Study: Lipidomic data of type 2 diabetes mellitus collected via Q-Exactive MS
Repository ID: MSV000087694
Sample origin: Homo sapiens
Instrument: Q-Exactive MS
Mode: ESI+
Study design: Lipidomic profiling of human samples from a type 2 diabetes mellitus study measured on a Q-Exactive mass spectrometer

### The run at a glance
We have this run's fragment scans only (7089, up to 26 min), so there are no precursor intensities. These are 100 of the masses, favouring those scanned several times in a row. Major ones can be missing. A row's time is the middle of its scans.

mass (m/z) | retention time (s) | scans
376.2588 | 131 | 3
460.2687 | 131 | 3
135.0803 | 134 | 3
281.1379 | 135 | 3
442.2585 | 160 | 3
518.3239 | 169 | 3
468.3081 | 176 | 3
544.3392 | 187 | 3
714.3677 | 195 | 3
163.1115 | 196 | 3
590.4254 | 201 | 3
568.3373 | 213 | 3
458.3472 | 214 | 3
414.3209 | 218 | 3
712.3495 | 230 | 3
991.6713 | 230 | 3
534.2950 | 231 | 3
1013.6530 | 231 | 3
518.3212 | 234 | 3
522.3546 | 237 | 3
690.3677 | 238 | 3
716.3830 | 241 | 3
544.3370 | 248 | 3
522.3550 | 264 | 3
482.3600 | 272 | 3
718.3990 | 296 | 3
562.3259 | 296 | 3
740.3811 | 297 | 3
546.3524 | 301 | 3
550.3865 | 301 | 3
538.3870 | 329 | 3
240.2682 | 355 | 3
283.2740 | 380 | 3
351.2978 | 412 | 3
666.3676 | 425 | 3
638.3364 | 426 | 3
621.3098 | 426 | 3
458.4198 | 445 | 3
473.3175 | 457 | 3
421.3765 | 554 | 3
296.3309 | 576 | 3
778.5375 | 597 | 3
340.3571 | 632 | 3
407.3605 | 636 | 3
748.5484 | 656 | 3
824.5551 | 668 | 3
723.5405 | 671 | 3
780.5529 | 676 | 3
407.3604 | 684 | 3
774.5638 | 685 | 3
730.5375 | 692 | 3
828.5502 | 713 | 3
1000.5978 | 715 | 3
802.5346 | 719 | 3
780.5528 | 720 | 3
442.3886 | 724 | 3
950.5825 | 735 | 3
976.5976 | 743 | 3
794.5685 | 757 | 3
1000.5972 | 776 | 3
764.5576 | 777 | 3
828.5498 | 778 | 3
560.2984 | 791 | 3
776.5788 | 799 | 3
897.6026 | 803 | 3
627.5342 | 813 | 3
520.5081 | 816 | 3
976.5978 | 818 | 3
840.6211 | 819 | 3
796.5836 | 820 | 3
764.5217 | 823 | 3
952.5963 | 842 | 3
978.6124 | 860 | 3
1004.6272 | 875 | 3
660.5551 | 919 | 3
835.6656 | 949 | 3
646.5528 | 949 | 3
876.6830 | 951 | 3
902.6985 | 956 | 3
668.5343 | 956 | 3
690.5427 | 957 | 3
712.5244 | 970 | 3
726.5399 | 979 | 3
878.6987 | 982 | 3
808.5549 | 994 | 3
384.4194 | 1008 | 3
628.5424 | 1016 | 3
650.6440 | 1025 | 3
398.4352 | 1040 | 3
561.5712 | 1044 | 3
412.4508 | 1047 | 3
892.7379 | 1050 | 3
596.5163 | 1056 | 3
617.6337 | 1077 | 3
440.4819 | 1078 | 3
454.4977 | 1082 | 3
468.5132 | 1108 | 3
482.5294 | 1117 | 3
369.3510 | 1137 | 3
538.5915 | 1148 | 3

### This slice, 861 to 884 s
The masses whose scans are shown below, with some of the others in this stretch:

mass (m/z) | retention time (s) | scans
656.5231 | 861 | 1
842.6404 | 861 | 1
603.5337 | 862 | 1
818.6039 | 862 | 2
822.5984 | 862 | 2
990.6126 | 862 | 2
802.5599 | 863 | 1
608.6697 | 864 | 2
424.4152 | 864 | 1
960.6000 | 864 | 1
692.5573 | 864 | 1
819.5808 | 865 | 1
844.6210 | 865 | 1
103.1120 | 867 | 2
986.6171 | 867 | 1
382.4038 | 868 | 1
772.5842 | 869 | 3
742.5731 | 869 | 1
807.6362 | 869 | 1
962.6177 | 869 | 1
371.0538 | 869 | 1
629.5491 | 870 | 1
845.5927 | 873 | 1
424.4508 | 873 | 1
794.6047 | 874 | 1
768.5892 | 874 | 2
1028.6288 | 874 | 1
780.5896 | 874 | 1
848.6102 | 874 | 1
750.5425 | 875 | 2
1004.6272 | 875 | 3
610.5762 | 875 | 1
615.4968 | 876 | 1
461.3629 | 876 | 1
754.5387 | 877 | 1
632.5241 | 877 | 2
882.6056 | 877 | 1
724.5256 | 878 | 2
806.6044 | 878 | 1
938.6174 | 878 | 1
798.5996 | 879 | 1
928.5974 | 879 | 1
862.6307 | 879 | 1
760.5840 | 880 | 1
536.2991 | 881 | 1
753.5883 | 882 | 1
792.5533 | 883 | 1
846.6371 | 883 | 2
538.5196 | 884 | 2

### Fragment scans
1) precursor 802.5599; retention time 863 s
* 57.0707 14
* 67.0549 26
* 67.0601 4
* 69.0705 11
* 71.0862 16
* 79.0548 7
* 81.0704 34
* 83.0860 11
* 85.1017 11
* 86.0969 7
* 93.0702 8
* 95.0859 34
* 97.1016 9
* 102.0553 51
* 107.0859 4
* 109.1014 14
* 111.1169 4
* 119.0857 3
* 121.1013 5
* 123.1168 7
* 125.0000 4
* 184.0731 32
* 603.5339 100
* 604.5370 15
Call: C43H81NO10P+; most likely C43H80NO10P as [M+H]+. No structure assigned. Likely class: Glycerophospholipids.
Fragment ions: 57.0707 C4H9+; 67.0549 C5H7+; 69.0705 C5H9+; 71.0862 C5H11+; 79.0548 C6H7+; 81.0704 C6H9+; 83.0860 C6H11+; 85.1017 C6H13+; 86.0969 C5H12N+; 93.0702 C7H9+; 95.0859 C7H11+; 97.1016 C7H13+; 102.0553 C4H8NO2+; 107.0859 C8H11+; 109.1014 C8H13+; 121.1013 C9H13+; 123.1168 C9H15+; 125.0000 C2H6O4P+; 184.0731 C5H15NO4P+; 603.5339 C39H71O4+ (loss of C4H10NO6P)
Ranked candidates for C43H80NO10P [M+H]+: CCCCCC=CCC=CCCCCCCCC(=O)OC(COC(=O)CCCCCCCCCCCCCCCCC)COP(=O)(O)OCCNCC(=O)O 44%; CCCCCCCCC=CCCCCCCCC(=O)OCC(COP(=O)(O)OCC(NC)C(=O)O)OC(=O)CCCCCCCC=CCCCCCCCC 7%; CCCCCCCCC=CCCCCCCCC(=O)OCC(COP(=O)(O)OC(C)C(N)C(=O)O)OC(=O)CCCCCCCC=CCCCCCCCC 3%; CCCCCCCCC=CCCCCCCCC(=O)OCC(COP(=O)(O)OCC(N)C(=O)OC)OC(=O)CCCCCCCC=CCCCCCCCC 3%; not listed 43%

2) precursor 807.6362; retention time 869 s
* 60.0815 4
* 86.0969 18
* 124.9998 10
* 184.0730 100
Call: Tentative composition C45H89N2NaO6P+.
Fragment ions: 86.0969 C5H12N+

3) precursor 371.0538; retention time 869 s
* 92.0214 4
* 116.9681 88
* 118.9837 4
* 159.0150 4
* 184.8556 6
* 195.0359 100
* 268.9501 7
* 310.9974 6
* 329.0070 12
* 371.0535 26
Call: Reads as metal adduct ion.

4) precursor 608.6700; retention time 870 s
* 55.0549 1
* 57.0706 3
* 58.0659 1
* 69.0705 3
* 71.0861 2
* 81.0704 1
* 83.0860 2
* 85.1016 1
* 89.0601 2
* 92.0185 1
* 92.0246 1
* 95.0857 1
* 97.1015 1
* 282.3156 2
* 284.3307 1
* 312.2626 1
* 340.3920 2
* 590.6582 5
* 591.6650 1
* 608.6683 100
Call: C41H86NO+; most likely C41H85NO as [M+H]+. No structure assigned.
Fragment ions: 55.0549 C4H7+; 57.0706 C4H9+; 58.0659 C3H8N+; 69.0705 C5H9+; 71.0861 C5H11+; 81.0704 C6H9+; 83.0860 C6H11+; 85.1016 C6H13+; 95.0857 C7H11+; 97.1015 C7H13+; 282.3156 C19H40N+; 608.6683 C41H86NO+ (precursor)

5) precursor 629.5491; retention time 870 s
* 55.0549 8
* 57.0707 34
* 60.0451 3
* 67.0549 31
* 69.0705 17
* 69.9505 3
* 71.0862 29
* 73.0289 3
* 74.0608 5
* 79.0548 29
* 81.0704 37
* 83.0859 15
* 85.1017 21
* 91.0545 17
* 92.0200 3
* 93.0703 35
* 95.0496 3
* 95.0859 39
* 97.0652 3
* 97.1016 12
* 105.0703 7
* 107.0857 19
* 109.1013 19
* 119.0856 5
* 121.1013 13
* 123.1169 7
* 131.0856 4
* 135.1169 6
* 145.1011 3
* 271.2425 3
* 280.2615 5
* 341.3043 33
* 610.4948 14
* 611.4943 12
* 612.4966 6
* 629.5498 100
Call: Tentative composition C41H73O4+.
Fragment ions: 55.0549 C4H7+; 57.0707 C4H9+; 67.0549 C5H7+; 69.0705 C5H9+; 71.0862 C5H11+; 73.0289 C3H5O2+; 79.0548 C6H7+; 81.0704 C6H9+; 83.0859 C6H11+; 85.1017 C6H13+; 91.0545 C7H7+; 93.0703 C7H9+; 95.0496 C6H7O+; 95.0859 C7H11+; 97.0652 C6H9O+; 97.1016 C7H13+; 105.0703 C8H9+; 107.0857 C8H11+; 109.1013 C8H13+; 119.0856 C9H11+; 121.1013 C9H13+; 123.1169 C9H15+; 131.0856 C10H11+; 135.1169 C10H15+; 145.1011 C11H13+; 271.2425 C20H31+; 629.5498 C41H73O4+ (precursor)

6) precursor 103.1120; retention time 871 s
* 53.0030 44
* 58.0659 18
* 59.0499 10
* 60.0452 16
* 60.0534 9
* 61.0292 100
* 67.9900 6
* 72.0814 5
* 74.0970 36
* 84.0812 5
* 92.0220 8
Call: By mass alone: 74.0970 C4H12N+, 72.0814 C4H10N+. No formula scored well. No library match.

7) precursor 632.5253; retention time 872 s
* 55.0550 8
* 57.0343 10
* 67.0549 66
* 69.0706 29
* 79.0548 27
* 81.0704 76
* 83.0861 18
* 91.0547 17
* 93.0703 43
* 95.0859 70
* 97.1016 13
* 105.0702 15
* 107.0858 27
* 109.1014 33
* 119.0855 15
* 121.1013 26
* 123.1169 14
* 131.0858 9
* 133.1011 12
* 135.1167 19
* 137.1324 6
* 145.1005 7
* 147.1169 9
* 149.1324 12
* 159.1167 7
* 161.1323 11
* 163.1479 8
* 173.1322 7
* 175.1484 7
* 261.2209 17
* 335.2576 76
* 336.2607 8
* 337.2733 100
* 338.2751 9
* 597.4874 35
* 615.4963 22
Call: [M+NH4]+ of DG 18:2_18:3, C39H66O5 (rule-based lipid annotation). Chain lengths come from the fragments; sn-positions and double-bond positions are open.
Fragment ions: 55.0550 C4H7+; 57.0343 C3H5O+; 67.0549 C5H7+; 69.0706 C5H9+; 79.0548 C6H7+; 81.0704 C6H9+; 83.0861 C6H11+; 91.0547 C7H7+; 93.0703 C7H9+; 95.0859 C7H11+; 97.1016 C7H13+; 105.0702 C8H9+; 107.0858 C8H11+; 109.1014 C8H13+; 119.0855 C9H11+; 121.1013 C9H13+; 123.1169 C9H15+; 131.0858 C10H11+; 133.1011 C10H13+; 135.1167 C10H15+; 137.1324 C10H17+; 147.1169 C11H15+; 149.1324 C11H17+; 159.1167 C12H15+; 161.1323 C12H17+; 163.1479 C12H19+; 173.1322 C13H17+; 175.1484 C13H19+; 261.2209 C18H29O+; 335.2576 C21H35O3+; 337.2733 C21H37O3+; 597.4874 C39H65O4+ (loss of H2O + NH3)

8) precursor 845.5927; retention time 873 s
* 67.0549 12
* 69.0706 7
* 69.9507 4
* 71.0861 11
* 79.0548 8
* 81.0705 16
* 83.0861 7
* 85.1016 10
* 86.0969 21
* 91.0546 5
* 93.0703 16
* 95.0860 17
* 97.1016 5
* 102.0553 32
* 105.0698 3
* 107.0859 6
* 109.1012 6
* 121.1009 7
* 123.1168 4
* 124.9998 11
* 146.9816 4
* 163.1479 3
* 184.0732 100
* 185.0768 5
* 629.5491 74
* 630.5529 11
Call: By mass alone: 121.1009 C9H13+, 109.1012 C8H13+, 107.0859 C8H11+, 102.0553 C4H8NO2+, 95.0860 C7H11+, 93.0703 C7H9+, 91.0546 C7H7+, 86.0969 C5H12N+, 85.1016 C6H13+, 83.0861 C6H11+, 81.0705 C6H9+, 79.0548 C6H7+, 71.0861 C5H11+, 69.0706 C5H9+, 67.0549 C5H7+. No formula scored well. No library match.

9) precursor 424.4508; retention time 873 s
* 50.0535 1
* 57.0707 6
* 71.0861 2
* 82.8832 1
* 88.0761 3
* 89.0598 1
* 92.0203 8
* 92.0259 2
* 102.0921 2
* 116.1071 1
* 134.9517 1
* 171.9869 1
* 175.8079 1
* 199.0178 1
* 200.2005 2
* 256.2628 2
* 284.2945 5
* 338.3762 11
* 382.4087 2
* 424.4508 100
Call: Composition C28H58NO+; not identified further.

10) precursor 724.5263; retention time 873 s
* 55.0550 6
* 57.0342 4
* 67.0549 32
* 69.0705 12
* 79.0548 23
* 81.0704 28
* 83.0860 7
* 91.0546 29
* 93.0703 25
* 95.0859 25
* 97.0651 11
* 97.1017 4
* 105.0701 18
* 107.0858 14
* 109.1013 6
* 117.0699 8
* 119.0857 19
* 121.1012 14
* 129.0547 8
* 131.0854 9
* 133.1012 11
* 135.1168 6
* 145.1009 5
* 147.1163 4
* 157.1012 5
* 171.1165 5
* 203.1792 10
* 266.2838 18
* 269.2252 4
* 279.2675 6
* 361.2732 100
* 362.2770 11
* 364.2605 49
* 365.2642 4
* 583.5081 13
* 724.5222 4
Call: Composition C41H75NO7P+; not identified further. Likely class: Glycerophospholipids.
Fragment ions: 55.0550 C4H7+; 57.0342 C3H5O+; 67.0549 C5H7+; 69.0705 C5H9+; 79.0548 C6H7+; 81.0704 C6H9+; 83.0860 C6H11+; 91.0546 C7H7+; 93.0703 C7H9+; 95.0859 C7H11+; 97.0651 C6H9O+; 97.1017 C7H13+; 105.0701 C8H9+; 107.0858 C8H11+; 109.1013 C8H13+; 117.0699 C9H9+; 119.0857 C9H11+; 121.1012 C9H13+; 129.0547 C6H9O3+; 131.0854 C10H11+; 133.1012 C10H13+; 135.1168 C10H15+; 145.1009 C11H13+; 147.1163 C11H15+; 157.1012 C12H13+; 171.1165 C13H15+; 203.1792 C15H23+; 361.2732 C23H37O3+; 364.2605 C22H36O4+•; 583.5081 C39H67O3+ (loss of C2H8NO4P); 724.5222 C41H75NO7P+ (precursor)

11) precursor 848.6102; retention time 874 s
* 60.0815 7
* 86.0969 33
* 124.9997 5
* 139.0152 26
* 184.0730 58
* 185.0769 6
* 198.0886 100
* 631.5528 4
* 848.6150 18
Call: By mass alone: 86.0969 C5H12N+, 60.0815 C3H10N+. No formula scored well. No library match.

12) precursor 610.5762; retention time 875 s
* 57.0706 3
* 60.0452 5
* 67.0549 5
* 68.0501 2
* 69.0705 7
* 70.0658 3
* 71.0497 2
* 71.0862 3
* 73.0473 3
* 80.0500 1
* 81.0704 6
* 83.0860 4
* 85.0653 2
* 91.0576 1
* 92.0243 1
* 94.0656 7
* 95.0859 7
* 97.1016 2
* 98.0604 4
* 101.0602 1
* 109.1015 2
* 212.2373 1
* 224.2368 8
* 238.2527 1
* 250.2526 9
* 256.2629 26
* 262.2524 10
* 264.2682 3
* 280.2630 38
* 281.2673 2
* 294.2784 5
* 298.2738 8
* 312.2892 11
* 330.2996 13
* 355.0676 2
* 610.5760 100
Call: Tentative composition C38H76NO4+.

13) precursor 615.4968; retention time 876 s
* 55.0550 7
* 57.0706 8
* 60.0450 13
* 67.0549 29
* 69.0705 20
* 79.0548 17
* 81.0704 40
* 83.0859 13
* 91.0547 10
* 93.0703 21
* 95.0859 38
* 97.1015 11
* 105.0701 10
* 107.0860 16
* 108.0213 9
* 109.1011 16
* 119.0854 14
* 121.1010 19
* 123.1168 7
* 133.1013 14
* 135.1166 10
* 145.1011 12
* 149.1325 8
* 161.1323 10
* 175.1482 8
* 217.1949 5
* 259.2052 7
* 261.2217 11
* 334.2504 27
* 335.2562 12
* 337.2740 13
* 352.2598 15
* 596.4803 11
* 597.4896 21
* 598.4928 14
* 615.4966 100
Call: Elutes with scan 7, and the two masses fit one molecule, C39H66O5, as [M+NH4]+ there and [M+H]+ here. That would make the ion C39H67O5+.
Fragment ions: 55.0550 C4H7+; 57.0706 C4H9+; 67.0549 C5H7+; 69.0705 C5H9+; 79.0548 C6H7+; 81.0704 C6H9+; 83.0859 C6H11+; 91.0547 C7H7+; 93.0703 C7H9+; 95.0859 C7H11+; 97.1015 C7H13+; 105.0701 C8H9+; 107.0860 C8H11+; 108.0213 C6H4O2+•; 109.1011 C8H13+; 119.0854 C9H11+; 121.1010 C9H13+; 123.1168 C9H15+; 133.1013 C10H13+; 135.1166 C10H15+; 145.1011 C11H13+; 149.1325 C11H17+; 161.1323 C12H17+; 175.1482 C13H19+; 217.1949 C16H25+; 261.2217 C18H29O+; 334.2504 C21H34O3+•; 337.2740 C21H37O3+; 596.4803 C39H64O4+•; 597.4896 C39H65O4+ (loss of H2O); 615.4966 C39H67O5+ (precursor)

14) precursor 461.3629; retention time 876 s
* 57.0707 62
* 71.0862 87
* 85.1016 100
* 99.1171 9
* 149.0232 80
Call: Tentatively CC(C)CCCCCCCCOC(=O)c1ccccc1C(=O)OCCCCCCCC(C)C or a related isomer (C29H48O4, [M+H]+). Likely class: Benzene and substituted derivatives.
Fragment ions: 57.0707 C4H9+; 71.0862 C5H11+; 85.1016 C6H13+; 99.1171 C7H15+; 149.0232 C8H5O3+
Ranked candidates for C29H48O4 [M+H]+: CC(C)CCCCCCCCOC(=O)c1ccccc1C(=O)OCCCCCCCC(C)C 16%; 1-O-decyl 2-O-undecyl benzene-1,2-dicarboxylate, CCCCCCCCCCCOC(=O)c1ccccc1C(=O)OCCCCCCCCCC 8%; CC(C)CCCCCCCCCCOC(=O)c1ccccc1C(=O)OCCCCCC(C)C 5%; 1-O-decyl 2-O-(9-methyldecyl) benzene-1,2-dicarboxylate, CCCCCCCCCCOC(=O)c1ccccc1C(=O)OCCCCCCCCC(C)C 4%; 2-O-(8-methylnonyl) 1-O-undecyl benzene-1,2-dicarboxylate, CCCCCCCCCCCOC(=O)c1ccccc1C(=O)OCCCCCCCC(C)C 3%; not listed 64%

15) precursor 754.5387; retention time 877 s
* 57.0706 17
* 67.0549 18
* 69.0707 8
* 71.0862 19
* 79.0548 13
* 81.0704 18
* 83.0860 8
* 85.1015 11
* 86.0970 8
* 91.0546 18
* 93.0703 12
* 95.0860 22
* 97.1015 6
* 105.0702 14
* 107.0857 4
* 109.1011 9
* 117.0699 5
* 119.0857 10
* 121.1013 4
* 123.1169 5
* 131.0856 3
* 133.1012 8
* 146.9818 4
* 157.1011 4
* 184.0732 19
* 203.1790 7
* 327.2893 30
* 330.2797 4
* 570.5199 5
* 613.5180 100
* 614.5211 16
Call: Composition C42H77NO8P+; not identified further. Likely class: Glycerophospholipids.
Fragment ions: 57.0706 C4H9+; 67.0549 C5H7+; 69.0707 C5H9+; 71.0862 C5H11+; 79.0548 C6H7+; 81.0704 C6H9+; 83.0860 C6H11+; 85.1015 C6H13+; 86.0970 C5H12N+; 91.0546 C7H7+; 93.0703 C7H9+; 95.0860 C7H11+; 97.1015 C7H13+; 105.0702 C8H9+; 107.0857 C8H11+; 109.1011 C8H13+; 117.0699 C9H9+; 119.0857 C9H11+; 121.1013 C9H13+; 123.1169 C9H15+; 133.1012 C10H13+; 157.1011 C12H13+; 184.0732 C5H15NO4P+; 203.1790 C15H23+; 327.2893 C20H39O3+; 330.2797 C22H36NO+

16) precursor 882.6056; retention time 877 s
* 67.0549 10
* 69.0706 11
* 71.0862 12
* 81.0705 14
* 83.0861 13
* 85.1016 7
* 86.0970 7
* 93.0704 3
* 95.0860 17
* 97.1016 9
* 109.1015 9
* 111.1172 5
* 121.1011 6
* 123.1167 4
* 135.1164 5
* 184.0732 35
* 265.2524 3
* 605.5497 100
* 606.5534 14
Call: Tentative composition C45H89NO13P+. Likely class: Glycerophospholipids.
Fragment ions: 67.0549 C5H7+; 69.0706 C5H9+; 71.0862 C5H11+; 81.0705 C6H9+; 83.0861 C6H11+; 85.1016 C6H13+; 95.0860 C7H11+; 97.1016 C7H13+; 109.1015 C8H13+; 111.1172 C8H15+; 121.1011 C9H13+; 123.1167 C9H15+; 135.1164 C10H15+; 184.0732 C5H15NO4P+; 605.5497 C39H73O4+

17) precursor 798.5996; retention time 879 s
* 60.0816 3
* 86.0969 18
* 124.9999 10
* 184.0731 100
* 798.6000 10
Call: Tentative composition C45H85NO8P+. Likely class: Glycerophospholipids.
Fragment ions: 86.0969 C5H12N+; 124.9999 C2H6O4P+; 184.0731 C5H15NO4P+; 798.6000 C45H85NO8P+ (precursor)

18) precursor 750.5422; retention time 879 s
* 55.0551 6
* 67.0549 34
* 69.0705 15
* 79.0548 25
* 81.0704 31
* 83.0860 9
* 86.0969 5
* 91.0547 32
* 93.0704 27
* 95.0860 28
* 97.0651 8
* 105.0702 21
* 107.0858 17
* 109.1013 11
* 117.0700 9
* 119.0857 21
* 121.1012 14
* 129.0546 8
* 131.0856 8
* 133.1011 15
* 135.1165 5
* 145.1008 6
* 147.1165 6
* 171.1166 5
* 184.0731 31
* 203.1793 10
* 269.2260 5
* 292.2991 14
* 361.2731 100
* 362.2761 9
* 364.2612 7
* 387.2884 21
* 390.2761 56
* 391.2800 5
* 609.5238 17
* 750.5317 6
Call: Composition C43H77NO7P+; not identified further. Likely class: Glycerophospholipids.
Fragment ions: 55.0551 C4H7+; 67.0549 C5H7+; 69.0705 C5H9+; 79.0548 C6H7+; 81.0704 C6H9+; 83.0860 C6H11+; 86.0969 C5H12N+; 91.0547 C7H7+; 93.0704 C7H9+; 95.0860 C7H11+; 97.0651 C6H9O+; 105.0702 C8H9+; 107.0858 C8H11+; 109.1013 C8H13+; 117.0700 C9H9+; 119.0857 C9H11+; 121.1012 C9H13+; 129.0546 C6H9O3+; 131.0856 C10H11+; 133.1011 C10H13+; 135.1165 C10H15+; 145.1008 C11H13+; 147.1165 C11H15+; 171.1166 C13H15+; 184.0731 C5H15NO4P+; 203.1793 C15H23+; 364.2612 C18H39NO4P+; 390.2761 C24H38O4+•

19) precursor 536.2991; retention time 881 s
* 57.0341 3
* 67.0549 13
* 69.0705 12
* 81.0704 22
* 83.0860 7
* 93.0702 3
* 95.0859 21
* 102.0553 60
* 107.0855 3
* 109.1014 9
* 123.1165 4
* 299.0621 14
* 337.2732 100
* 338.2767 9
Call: By mass alone: 109.1014 C8H13+, 102.0553 C4H8NO2+, 95.0859 C7H11+, 83.0860 C6H11+, 81.0704 C6H9+, 69.0705 C5H9+, 67.0549 C5H7+. No formula scored well. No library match.

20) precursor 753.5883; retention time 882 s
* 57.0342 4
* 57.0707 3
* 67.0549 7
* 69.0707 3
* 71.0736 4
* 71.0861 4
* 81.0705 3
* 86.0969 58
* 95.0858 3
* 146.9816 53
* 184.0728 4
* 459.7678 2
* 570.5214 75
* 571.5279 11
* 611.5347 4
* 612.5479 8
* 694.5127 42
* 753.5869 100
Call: [M+Na]+ of SM 36:1;O2, C41H83N2O6P.
Fragment ions: 57.0342 C3H5O+; 67.0549 C5H7+; 71.0861 C5H11+; 81.0705 C6H9+; 86.0969 C5H12N+; 95.0858 C7H11+; 146.9816 C2H5NaO4P+; 570.5214 C36H69NNaO2+ (loss of C5H14NO4P); 753.5869 C41H83N2NaO6P+ (precursor)

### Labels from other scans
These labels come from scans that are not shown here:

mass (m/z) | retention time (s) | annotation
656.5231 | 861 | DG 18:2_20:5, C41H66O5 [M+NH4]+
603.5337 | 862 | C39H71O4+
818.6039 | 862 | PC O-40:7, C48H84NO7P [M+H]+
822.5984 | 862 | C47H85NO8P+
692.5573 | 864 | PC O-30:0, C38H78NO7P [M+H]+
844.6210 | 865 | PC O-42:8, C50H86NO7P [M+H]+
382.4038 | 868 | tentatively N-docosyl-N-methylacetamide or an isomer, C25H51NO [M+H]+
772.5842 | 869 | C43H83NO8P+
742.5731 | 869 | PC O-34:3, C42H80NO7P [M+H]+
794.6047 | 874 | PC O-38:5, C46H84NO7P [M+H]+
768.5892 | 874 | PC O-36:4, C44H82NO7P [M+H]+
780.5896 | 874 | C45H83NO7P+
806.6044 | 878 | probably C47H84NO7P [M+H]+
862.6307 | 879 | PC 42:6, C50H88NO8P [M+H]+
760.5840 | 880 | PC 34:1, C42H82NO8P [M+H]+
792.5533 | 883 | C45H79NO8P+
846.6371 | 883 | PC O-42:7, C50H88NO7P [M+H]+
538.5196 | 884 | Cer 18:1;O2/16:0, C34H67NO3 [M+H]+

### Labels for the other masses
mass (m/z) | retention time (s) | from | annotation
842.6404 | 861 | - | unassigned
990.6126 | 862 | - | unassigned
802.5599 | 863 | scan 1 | probably C43H80NO10P [M+H]+
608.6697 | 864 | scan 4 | probably C41H85NO [M+H]+
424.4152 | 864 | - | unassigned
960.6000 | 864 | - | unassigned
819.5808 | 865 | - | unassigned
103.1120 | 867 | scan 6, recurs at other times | unassigned (perhaps background, or a peak's tail)
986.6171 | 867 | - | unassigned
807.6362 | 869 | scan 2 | tentatively C45H89N2NaO6P+
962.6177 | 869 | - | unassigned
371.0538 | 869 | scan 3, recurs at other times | probably a metal adduct ion (perhaps background, or a peak's tail)
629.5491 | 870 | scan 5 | tentatively C41H73O4+
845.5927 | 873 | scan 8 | unassigned
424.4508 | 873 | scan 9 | probably C28H58NO+
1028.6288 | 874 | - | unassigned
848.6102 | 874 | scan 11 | unassigned
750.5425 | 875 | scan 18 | C43H77NO7P+
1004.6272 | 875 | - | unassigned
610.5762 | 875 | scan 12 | tentatively C38H76NO4+
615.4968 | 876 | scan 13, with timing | probably [M+H]+ of the molecule that gives 632.5241 (DG 18:2_18:3)
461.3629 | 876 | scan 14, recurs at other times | tentatively CC(C)CCCCCCCCOC(=O)c1ccccc1C(=O)OCCCCCCCC(C)C or an isomer, C29H48O4 [M+H]+, usually a lab contaminant (perhaps background, or a peak's tail)
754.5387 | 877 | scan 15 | C42H77NO8P+
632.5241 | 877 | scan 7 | DG 18:2_18:3, C39H66O5 [M+NH4]+
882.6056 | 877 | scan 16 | tentatively C45H89NO13P+
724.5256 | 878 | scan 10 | C41H75NO7P+
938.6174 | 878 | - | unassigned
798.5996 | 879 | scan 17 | tentatively C45H85NO8P+
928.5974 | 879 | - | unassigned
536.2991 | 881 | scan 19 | unassigned
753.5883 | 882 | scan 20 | SM 36:1;O2, C41H83N2O6P [M+Na]+

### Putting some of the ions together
- At 877 s, 2 masses probably come from one molecule, DG 18:2_18:3 (C39H66O5): 632.5241 [M+NH4]+ and 615.4968 [M+H]+.